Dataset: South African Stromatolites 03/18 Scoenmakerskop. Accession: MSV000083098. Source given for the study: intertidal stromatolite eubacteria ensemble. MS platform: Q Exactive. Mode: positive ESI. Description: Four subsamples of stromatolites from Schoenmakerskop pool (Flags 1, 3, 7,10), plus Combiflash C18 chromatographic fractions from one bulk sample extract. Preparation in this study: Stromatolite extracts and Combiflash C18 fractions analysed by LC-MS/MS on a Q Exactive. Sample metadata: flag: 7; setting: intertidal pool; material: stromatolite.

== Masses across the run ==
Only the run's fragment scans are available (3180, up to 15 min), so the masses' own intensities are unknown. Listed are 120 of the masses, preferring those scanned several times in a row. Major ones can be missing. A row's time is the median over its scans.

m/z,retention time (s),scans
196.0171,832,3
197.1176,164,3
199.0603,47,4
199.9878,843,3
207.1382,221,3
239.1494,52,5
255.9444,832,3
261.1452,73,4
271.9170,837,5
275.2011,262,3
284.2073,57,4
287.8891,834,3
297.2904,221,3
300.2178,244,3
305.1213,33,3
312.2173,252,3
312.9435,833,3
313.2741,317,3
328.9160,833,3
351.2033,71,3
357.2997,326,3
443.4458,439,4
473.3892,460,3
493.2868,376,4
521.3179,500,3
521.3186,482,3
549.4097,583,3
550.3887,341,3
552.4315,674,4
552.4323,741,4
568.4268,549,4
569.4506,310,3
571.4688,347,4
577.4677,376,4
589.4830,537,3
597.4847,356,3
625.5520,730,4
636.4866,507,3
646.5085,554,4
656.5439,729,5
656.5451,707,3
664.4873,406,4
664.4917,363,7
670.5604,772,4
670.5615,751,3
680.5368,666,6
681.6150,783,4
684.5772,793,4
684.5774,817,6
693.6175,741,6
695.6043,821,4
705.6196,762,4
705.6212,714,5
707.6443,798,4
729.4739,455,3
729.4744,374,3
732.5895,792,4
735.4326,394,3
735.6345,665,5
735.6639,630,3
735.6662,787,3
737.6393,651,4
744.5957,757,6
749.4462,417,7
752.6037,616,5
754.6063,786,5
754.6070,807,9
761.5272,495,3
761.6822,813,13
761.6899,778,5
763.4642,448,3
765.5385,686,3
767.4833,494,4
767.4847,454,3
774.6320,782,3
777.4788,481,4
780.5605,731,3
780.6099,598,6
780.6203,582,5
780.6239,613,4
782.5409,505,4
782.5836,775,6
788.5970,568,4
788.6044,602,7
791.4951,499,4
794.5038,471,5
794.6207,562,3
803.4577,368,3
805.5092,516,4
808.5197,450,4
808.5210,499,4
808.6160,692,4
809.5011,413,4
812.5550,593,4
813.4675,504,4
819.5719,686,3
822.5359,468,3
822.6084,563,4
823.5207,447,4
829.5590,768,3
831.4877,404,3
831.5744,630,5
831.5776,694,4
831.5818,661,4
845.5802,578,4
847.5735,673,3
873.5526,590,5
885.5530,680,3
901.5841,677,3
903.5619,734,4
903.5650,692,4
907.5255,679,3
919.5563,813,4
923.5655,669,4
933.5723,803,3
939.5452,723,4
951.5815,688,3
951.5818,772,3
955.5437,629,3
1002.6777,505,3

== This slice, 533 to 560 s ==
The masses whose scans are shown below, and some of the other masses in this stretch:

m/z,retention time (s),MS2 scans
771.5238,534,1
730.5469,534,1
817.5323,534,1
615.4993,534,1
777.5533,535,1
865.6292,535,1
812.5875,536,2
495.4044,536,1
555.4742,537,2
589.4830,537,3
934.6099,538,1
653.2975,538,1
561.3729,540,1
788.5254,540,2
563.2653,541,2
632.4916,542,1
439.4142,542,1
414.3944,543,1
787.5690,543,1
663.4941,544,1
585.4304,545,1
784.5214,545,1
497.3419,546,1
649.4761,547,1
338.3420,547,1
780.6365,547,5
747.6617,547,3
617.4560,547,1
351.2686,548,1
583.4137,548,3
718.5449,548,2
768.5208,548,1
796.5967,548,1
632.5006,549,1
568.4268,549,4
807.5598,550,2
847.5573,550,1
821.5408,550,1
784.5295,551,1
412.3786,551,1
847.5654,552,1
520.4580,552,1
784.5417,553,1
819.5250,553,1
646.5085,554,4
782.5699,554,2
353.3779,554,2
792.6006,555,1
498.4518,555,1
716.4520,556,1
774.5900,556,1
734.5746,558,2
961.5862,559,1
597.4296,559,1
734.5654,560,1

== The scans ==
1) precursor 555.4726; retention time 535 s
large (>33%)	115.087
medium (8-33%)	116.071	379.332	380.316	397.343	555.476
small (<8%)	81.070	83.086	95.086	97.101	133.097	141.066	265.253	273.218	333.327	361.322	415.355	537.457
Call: Ion C32H63N2O5+, likely [M+H]+ of C32H62N2O5; structure open. Estimated probability 1.00.
Fragment ions:
- 115.087: C5H11N2O+
- 116.071: C5H10NO2+
- 265.253: C18H33O+
- 379.332: C23H43N2O2+
- 380.316: C23H42NO3+
- 397.343: C23H45N2O3+
- 555.476: C32H63N2O5+ (precursor)

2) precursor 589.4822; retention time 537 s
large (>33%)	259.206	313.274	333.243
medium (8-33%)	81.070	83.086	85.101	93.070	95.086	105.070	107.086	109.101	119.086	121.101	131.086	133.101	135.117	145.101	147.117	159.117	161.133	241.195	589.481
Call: Composition C37H65O5+; not identified further. Estimated probability 0.99.
Fragment ions:
- 81.070: C6H9+
- 83.086: C6H11+
- 85.101: C6H13+
- 93.070: C7H9+
- 95.086: C7H11+
- 105.070: C8H9+
- 107.086: C8H11+
- 109.101: C8H13+
- 119.086: C9H11+
- 121.101: C9H13+
- 131.086: C10H11+
- 133.101: C10H13+
- 135.117: C10H15+
- 145.101: C11H13+
- 147.117: C11H15+
- 159.117: C12H15+
- 161.133: C12H17+
- 241.195: C18H25+
- 259.206: C18H27O+
- 313.274: C19H37O3+
- 333.243: C21H33O3+
- 589.481: C37H65O5+ (precursor)

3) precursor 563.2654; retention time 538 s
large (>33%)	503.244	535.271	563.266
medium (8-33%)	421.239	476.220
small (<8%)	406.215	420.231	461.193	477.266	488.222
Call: Ion formula probably C34H35N4O4+. Estimated probability 0.82.
Structure candidates for C34H34N4O4 [M+H]+, most likely first:
- C=CC1=C(C)c2cc3[nH]c(cc4nc(cc5[nH]c(cc1n2)c(C)c5CCC(=O)O)C(CCOC=O)=C4C)c(C)c3C=C (17%)
- something else (83%)
Fragment ions:
- 476.220: C30H28N4O2+•
- 503.244: C32H31N4O2+ (loss of C2H4O2)
- 535.271: C33H35N4O3+ (loss of CO)
- 563.266: C34H35N4O4+ (precursor)

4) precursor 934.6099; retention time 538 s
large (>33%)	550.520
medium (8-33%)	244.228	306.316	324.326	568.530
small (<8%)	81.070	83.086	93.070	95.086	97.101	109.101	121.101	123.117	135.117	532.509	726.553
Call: By mass alone: 95.086 C7H11+, 81.070 C6H9+.

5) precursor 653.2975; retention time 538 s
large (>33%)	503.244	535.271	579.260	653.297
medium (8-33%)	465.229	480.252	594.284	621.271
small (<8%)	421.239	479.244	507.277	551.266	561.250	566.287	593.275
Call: Ion C37H41N4O7+, likely [M+H]+ of C37H40N4O7; structure open. Estimated probability 0.96. Class: Tetrapyrroles and derivatives.
Structure candidates for C37H40N4O7 [M+H]+, most likely first:
- C=Cc1c(C)c2cc3nc(c4c5nc(cc6[nH]c(cc1[nH]2)c(C)c6CC)C(C)=C5C(=O)OC4(OC)C(=O)OC)C(CCC(=O)OC)C3C (22%)
- C=Cc1c2[nH]c(c1C)C=C1N=C(C(=C(O)C(=O)OC)C3=NC(=CC4=NC(=C2)C(C)=C4CC)C(C)=C3C(=O)OC)C(CCC(=O)OC)C1C (22%)
- CCC1=C(C=O)c2cc3[nH]c(cc4nc(c5c6[nH]c(cc1n2)c(C)c6C(=O)C5(OC)C(=O)OC)C(CCC(=O)OC)C4C)c(C)c3CC (in silico) (3%)
- something else (53%)
Fragment ions:
- 551.266: C33H35N4O4+
- 561.250: C34H33N4O4+ (loss of C3H8O3)
- 579.260: C34H35N4O5+ (loss of C3H6O2)
- 593.275: C35H37N4O5+ (loss of C2H4O2)
- 621.271: C36H37N4O6+ (loss of CH4O)
- 653.297: C37H41N4O7+ (precursor)

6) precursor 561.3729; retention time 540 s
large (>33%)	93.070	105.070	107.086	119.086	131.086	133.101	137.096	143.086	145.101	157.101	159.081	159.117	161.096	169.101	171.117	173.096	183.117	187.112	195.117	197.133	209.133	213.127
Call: Ion formula probably C40H49O2+. Estimated probability 0.78.
Fragment ions:
- 93.070: C7H9+
- 105.070: C8H9+
- 107.086: C8H11+
- 119.086: C9H11+
- 131.086: C10H11+
- 133.101: C10H13+
- 137.096: C9H13O+
- 143.086: C11H11+
- 145.101: C11H13+
- 157.101: C12H13+
- 159.081: C11H11O+
- 159.117: C12H15+
- 161.096: C11H13O+
- 169.101: C13H13+
- 171.117: C13H15+
- 173.096: C12H13O+
- 183.117: C14H15+
- 187.112: C13H15O+
- 195.117: C15H15+
- 197.133: C15H17+
- 209.133: C16H17+
- 213.127: C15H17O+

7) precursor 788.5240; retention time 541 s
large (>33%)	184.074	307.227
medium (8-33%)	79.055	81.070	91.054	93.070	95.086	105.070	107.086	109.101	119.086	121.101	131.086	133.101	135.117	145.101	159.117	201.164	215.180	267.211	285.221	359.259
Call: Ion formula probably C45H75NO8P+. Estimated probability 0.75.
Fragment ions:
- 79.055: C6H7+
- 81.070: C6H9+
- 91.054: C7H7+
- 93.070: C7H9+
- 95.086: C7H11+
- 105.070: C8H9+
- 107.086: C8H11+
- 109.101: C8H13+
- 119.086: C9H11+
- 121.101: C9H13+
- 131.086: C10H11+
- 133.101: C10H13+
- 135.117: C10H15+
- 145.101: C11H13+
- 159.117: C12H15+
- 184.074: C5H15NO4P+
- 201.164: C15H21+
- 215.180: C16H23+
- 267.211: C20H27+
- 285.221: C20H29O+
- 307.227: C19H31O3+
- 359.259: C23H35O3+

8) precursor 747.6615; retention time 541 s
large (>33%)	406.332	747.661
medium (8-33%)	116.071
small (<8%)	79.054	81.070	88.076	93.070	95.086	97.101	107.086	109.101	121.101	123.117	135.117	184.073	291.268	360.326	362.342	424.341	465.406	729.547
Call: By mass alone: 116.071 C5H10NO2+, 109.101 C8H13+, 95.086 C7H11+, 81.070 C6H9+. Ranked ion formulas (unconfirmed): C46H87N2O5+ 0.34.

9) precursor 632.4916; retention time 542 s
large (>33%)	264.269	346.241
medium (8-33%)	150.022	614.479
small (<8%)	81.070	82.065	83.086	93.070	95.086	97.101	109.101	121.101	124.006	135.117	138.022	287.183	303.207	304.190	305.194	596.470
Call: Ranked ion formulas (unconfirmed): C35H70NO6S+ 0.51. Top candidate: [M+H]+ of C35H69NO6S. Assuming C35H70NO6S+: peaks explained: 346.241 C18H36NO3S+, 264.269 C18H34N+, 150.022 C4H8NO3S+, 124.006 C2H6NO3S+, 95.086 C7H11+, 83.086 C6H11+, 82.065 C5H8N+.

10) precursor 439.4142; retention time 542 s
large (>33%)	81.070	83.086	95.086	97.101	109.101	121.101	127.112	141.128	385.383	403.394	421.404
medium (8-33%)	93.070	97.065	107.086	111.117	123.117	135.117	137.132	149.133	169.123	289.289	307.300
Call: Composition C28H55O3+; not identified further. Estimated probability 1.00.
Fragment ions:
- 81.070: C6H9+
- 83.086: C6H11+
- 93.070: C7H9+
- 95.086: C7H11+
- 97.065: C6H9O+
- 97.101: C7H13+
- 107.086: C8H11+
- 109.101: C8H13+
- 111.117: C8H15+
- 121.101: C9H13+
- 123.117: C9H15+
- 127.112: C8H15O+
- 135.117: C10H15+
- 137.132: C10H17+
- 141.128: C9H17O+
- 149.133: C11H17+
- 169.123: C10H17O2+
- 307.300: C21H39O+
- 385.383: C28H49+ (loss of 3 H2O)
- 403.394: C28H51O+ (loss of 2 H2O)
- 421.404: C28H53O2+ (loss of H2O)

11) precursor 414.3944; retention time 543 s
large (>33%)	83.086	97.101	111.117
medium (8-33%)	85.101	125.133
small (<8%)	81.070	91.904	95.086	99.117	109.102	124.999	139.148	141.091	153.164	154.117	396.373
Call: Composition C25H52NO3+; not identified further. Estimated probability 0.97.
Fragment ions:
- 81.070: C6H9+
- 83.086: C6H11+
- 85.101: C6H13+
- 95.086: C7H11+
- 97.101: C7H13+
- 111.117: C8H15+
- 125.133: C9H17+
- 139.148: C10H19+
- 141.091: C8H13O2+
- 153.164: C11H21+

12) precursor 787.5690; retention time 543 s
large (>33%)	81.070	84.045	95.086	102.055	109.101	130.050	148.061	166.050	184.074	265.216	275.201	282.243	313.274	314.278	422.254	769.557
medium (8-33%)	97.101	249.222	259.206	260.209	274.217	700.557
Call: Losses from the precursor: H2O to 769.557. By mass alone: 130.050 C5H8NO3+, 109.101 C8H13+, 102.055 C4H8NO2+, 97.101 C7H13+, 95.086 C7H11+, 84.045 C4H6NO+, 81.070 C6H9+. Commonly read as 84.045 (glutamate or glutamine fragment), though other structures fit.

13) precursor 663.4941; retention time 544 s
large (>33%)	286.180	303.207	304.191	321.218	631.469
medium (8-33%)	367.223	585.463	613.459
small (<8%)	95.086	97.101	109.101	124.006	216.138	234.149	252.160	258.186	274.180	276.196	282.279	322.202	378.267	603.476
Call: Ion formula probably C38H67N2O7+. Estimated probability 0.82.
Fragment ions:
- 234.149: C14H20NO2+
- 252.160: C14H22NO3+
- 286.180: C18H24NO2+
- 303.207: C18H27N2O2+
- 304.191: C18H26NO3+
- 321.218: C18H29N2O3+
- 322.202: C18H28NO4+
- 367.223: C19H31N2O5+
- 585.463: C36H61N2O4+ (loss of C2H6O3)
- 613.459: C37H61N2O5+
- 631.469: C37H63N2O6+ (loss of CH4O)

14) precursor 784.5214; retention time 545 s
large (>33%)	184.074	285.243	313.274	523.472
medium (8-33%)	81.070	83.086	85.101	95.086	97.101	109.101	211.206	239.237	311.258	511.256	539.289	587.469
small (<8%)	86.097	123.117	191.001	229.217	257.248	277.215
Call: Lipid: SQDG 14:0_16:0 (C39H74O12S, [M+NH4]+). Branching and the place of the chain on the backbone are not determined.
Fragment ions:
- 81.070: C6H9+
- 83.086: C6H11+
- 85.101: C6H13+
- 95.086: C7H11+
- 97.101: C7H13+
- 109.101: C8H13+
- 123.117: C9H15+
- 191.001: C6H7O5S+
- 211.206: C14H27O+
- 239.237: C16H31O+
- 257.248: C16H33O2+
- 277.215: C18H29O2+
- 285.243: C17H33O3+
- 311.258: C19H35O3+
- 313.274: C19H37O3+
- 511.256: C23H43O10S+
- 523.472: C33H63O4+
- 539.289: C25H47O10S+

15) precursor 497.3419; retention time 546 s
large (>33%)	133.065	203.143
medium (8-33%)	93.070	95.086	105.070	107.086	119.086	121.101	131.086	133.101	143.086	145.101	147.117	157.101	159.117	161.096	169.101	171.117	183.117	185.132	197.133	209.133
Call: [M+H]+ of C35H44O2; a weak lead is CC(C=O)=CC=CC(C)=CC=CC(C)=CC=CC=C(C)C=CC=C(C)C=CC1=C(C)C(=O)CCC1(C)C or something close to it. Estimated probability 0.52.
Structure candidates, most likely first:
- CC(C=O)=CC=CC(C)=CC=CC(C)=CC=CC=C(C)C=CC=C(C)C=CC1=C(C)C(=O)CCC1(C)C as [M+H]+ (26%)
- CC(C=CC=C(C)C=CC(=O)C(C)(C)O)=CC=CC=C(C)C=CC=C(C)C=CC1=C(C)C(=O)CCC1(C)C as [M+H-H2O]+ (5%)
- CC(=O)C=CC=CC(C)=CC=CC(C)=CC=CC=C(C)C=CC=C(C)C=CC1=C(C)C(=O)CCC1(C)C as [M+H]+ (in silico) (5%)
- something else (64%)
Fragment ions:
- 93.070: C7H9+
- 95.086: C7H11+
- 105.070: C8H9+
- 107.086: C8H11+
- 119.086: C9H11+
- 121.101: C9H13+
- 131.086: C10H11+
- 133.065: C9H9O+
- 133.101: C10H13+
- 143.086: C11H11+
- 145.101: C11H13+
- 147.117: C11H15+
- 157.101: C12H13+
- 159.117: C12H15+
- 161.096: C11H13O+
- 169.101: C13H13+
- 171.117: C13H15+
- 183.117: C14H15+
- 185.132: C14H17+
- 197.133: C15H17+
- 203.143: C14H19O+
- 209.133: C16H17+

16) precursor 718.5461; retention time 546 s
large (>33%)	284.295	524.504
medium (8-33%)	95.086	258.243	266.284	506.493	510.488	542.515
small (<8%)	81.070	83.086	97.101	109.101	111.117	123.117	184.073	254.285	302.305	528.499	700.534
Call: [M+H]+ of C39H75NO10; a weak lead is CCCCCCCCCCCCCCCC(O)C(COC1OC(C(=O)O)C(O)C(O)C1O)NC(=O)C(O)CCCCCCCCCCCCC or something close to it. Estimated probability 0.53.
Fragment ions:
- 81.070: C6H9+
- 83.086: C6H11+
- 95.086: C7H11+
- 97.101: C7H13+
- 109.101: C8H13+
- 254.285: C17H36N+
- 258.243: C15H32NO2+
- 266.284: C18H36N+
- 284.295: C18H38NO+
- 506.493: C33H64NO2+
- 510.488: C32H64NO3+
- 524.504: C33H66NO3+
- 542.515: C33H68NO4+

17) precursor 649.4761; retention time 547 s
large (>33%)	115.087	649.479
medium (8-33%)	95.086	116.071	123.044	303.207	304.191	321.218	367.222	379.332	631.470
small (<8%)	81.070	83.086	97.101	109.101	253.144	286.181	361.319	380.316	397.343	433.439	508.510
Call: By mass alone: 123.044 C7H7O2+, 116.071 C5H10NO2+, 115.087 C5H11N2O+, 109.101 C8H13+, 97.101 C7H13+, 95.086 C7H11+, 83.086 C6H11+, 81.070 C6H9+.

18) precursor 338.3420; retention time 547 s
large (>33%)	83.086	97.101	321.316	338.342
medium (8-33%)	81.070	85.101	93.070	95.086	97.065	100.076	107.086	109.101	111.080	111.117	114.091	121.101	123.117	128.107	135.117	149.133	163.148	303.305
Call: Ion C22H44NO+, likely [M+H]+ of C22H43NO; structure open. Estimated probability 0.98.
Fragment ions:
- 81.070: C6H9+
- 83.086: C6H11+
- 85.101: C6H13+
- 93.070: C7H9+
- 95.086: C7H11+
- 97.065: C6H9O+
- 97.101: C7H13+
- 100.076: C5H10NO+
- 107.086: C8H11+
- 109.101: C8H13+
- 111.080: C7H11O+
- 111.117: C8H15+
- 114.091: C6H12NO+
- 121.101: C9H13+
- 123.117: C9H15+
- 128.107: C7H14NO+
- 135.117: C10H15+
- 149.133: C11H17+
- 163.148: C12H19+
- 303.305: C22H39+ (loss of H2O + NH3)
- 321.316: C22H41O+ (loss of NH3)
- 338.342: C22H44NO+ (precursor)

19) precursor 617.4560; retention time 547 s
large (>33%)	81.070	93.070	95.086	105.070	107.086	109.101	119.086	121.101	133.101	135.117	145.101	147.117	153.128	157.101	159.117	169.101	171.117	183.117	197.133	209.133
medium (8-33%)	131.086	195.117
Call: Ranked ion formulas (unconfirmed): C41H61O4+ 0.62. Top candidate: [M+H]+ of C41H60O4. Assuming C41H61O4+: fragments: 209.133 C16H17+, 197.133 C15H17+, 195.117 C15H15+, 183.117 C14H15+, 171.117 C13H15+, 169.101 C13H13+, 159.117 C12H15+, 157.101 C12H13+, 153.128 C10H17O+, 147.117 C11H15+, 145.101 C11H13+, 135.117 C10H15+, 133.101 C10H13+, 131.086 C10H11+, 121.101 C9H13+, 119.086 C9H11+, 109.101 C8H13+, 107.086 C8H11+, 105.070 C8H9+, 95.086 C7H11+, 93.070 C7H9+, 81.070 C6H9+.

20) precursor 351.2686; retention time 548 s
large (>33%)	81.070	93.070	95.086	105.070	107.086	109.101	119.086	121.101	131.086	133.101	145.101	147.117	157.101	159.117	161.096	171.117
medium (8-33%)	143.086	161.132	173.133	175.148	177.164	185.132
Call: Composition C25H35O+; not identified further. Estimated probability 1.00.
Fragment ions:
- 81.070: C6H9+
- 93.070: C7H9+
- 95.086: C7H11+
- 105.070: C8H9+
- 107.086: C8H11+
- 109.101: C8H13+
- 119.086: C9H11+
- 121.101: C9H13+
- 131.086: C10H11+
- 133.101: C10H13+
- 143.086: C11H11+
- 145.101: C11H13+
- 147.117: C11H15+
- 157.101: C12H13+
- 159.117: C12H15+
- 161.096: C11H13O+
- 161.132: C12H17+
- 171.117: C13H15+
- 173.133: C13H17+
- 175.148: C13H19+
- 177.164: C13H21+
- 185.132: C14H17+

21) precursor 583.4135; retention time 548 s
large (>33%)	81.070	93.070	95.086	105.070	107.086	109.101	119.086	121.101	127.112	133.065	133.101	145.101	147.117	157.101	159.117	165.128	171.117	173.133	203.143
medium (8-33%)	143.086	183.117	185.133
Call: Level 3: related to the [M+H]+ ion of Astaxanthin, CC(C=CC=C(C)C=CC1C(C)C(=O)C(=O)CC1(C)C)=CC=CC=C(C)C=CC=C(C)C=CC1C(C)C(=O)C(=O)CC1(C)C, with +H2 -O (-13.9793 Da). Likely C40H54O3, observed as [M+H]+. The link is tentative.
Fragment ions:
- 81.070: C6H9+
- 93.070: C7H9+
- 95.086: C7H11+
- 105.070: C8H9+
- 107.086: C8H11+
- 109.101: C8H13+
- 119.086: C9H11+
- 121.101: C9H13+
- 133.065: C9H9O+
- 133.101: C10H13+
- 143.086: C11H11+
- 145.101: C11H13+
- 147.117: C11H15+
- 157.101: C12H13+
- 159.117: C12H15+
- 171.117: C13H15+
- 173.133: C13H17+
- 183.117: C14H15+
- 185.133: C14H17+

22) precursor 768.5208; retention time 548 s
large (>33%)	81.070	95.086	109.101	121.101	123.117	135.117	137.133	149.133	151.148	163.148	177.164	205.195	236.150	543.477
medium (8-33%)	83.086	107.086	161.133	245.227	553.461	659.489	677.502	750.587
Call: By mass alone: 163.148 C12H19+, 161.133 C12H17+, 151.148 C11H19+, 149.133 C11H17+, 137.133 C10H17+, 135.117 C10H15+, 123.117 C9H15+, 121.101 C9H13+, 109.101 C8H13+, 107.086 C8H11+, 95.086 C7H11+, 83.086 C6H11+, 81.070 C6H9+.

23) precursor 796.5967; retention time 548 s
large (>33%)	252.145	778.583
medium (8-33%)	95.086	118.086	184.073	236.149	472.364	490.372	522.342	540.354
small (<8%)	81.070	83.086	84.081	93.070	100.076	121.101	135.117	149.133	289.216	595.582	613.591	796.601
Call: Ion formula probably C45H82NO10+. Estimated probability 0.51.
Fragment ions:
- 81.070: C6H9+
- 83.086: C6H11+
- 84.081: C5H10N+
- 93.070: C7H9+
- 95.086: C7H11+
- 100.076: C5H10NO+
- 118.086: C5H12NO2+
- 121.101: C9H13+
- 135.117: C10H15+
- 236.149: C10H22NO5+
- 252.145: C10H22NO6+
- 289.216: C19H29O2+
- 472.364: C26H50NO6+
- 490.372: C26H52NO7+
- 522.342: C29H48NO7+
- 540.354: C29H50NO8+
- 595.582: C42H75O+
- 613.591: C42H77O2+
- 778.583: C45H80NO9+ (loss of H2O)
- 796.601: C45H82NO10+ (precursor)

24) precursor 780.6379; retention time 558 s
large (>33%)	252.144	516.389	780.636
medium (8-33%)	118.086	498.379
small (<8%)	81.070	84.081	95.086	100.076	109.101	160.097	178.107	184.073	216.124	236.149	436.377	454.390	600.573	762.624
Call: Ion formula probably C46H86NO8+. Estimated probability 0.62.
Fragment ions:
- 95.086: C7H11+
- 100.076: C5H10NO+
- 118.086: C5H12NO2+
- 216.124: C10H18NO4+
- 236.149: C10H22NO5+
- 252.144: C10H22NO6+
- 436.377: C27H50NO3+
- 454.390: C27H52NO4+
- 498.379: C28H52NO6+
- 516.389: C28H54NO7+
- 600.573: C40H74NO2+
- 762.624: C46H84NO7+ (loss of H2O)
- 780.636: C46H86NO8+ (precursor)

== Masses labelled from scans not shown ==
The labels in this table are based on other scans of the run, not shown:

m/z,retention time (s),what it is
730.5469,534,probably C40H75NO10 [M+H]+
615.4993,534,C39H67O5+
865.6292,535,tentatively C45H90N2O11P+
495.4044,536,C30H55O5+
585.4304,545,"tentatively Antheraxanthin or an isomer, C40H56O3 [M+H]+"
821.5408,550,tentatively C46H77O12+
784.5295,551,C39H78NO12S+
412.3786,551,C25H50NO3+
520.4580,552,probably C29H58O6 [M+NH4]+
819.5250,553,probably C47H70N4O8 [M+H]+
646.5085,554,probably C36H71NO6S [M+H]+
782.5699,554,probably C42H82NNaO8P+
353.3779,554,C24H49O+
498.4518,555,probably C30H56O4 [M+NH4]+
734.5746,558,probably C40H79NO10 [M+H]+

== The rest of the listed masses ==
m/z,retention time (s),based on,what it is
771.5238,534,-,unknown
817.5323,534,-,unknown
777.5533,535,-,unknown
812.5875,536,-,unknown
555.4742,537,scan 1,probably C32H62N2O5 [M+H]+
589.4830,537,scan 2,C37H65O5+
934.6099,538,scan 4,unknown
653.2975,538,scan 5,probably C37H40N4O7 [M+H]+
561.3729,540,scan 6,tentatively C40H49O2+
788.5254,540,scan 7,tentatively C45H75NO8P+
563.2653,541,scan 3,tentatively C34H35N4O4+
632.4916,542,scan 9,unknown
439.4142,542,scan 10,C28H55O3+
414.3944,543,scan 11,C25H52NO3+
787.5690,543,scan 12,unknown
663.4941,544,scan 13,tentatively C38H67N2O7+
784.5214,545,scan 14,"SQDG 14:0_16:0, C39H74O12S [M+NH4]+"
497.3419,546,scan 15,"tentatively CC(C=O)=CC=CC(C)=CC=CC(C)=CC=CC=C(C)C=CC=C(C)C=CC1=C(C)C(=O)CCC1(C)C or an isomer, C35H44O2 [M+H]+"
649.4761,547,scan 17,unknown
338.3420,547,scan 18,probably C22H43NO [M+H]+
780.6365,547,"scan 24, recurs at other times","tentatively C46H86NO8+ (perhaps background, or a peak's tail)"
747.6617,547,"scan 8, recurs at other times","unknown (perhaps background, or a peak's tail)"
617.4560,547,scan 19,unknown
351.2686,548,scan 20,C25H35O+
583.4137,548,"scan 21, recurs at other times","probably C40H54O3 [M+H]+ (perhaps background, or a peak's tail)"
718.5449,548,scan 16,"tentatively CCCCCCCCCCCCCCCC(O)C(COC1OC(C(=O)O)C(O)C(O)C1O)NC(=O)C(O)CCCCCCCCCCCCC or an isomer, C39H75NO10 [M+H]+"
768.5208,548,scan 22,unknown
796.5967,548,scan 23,tentatively C45H82NO10+
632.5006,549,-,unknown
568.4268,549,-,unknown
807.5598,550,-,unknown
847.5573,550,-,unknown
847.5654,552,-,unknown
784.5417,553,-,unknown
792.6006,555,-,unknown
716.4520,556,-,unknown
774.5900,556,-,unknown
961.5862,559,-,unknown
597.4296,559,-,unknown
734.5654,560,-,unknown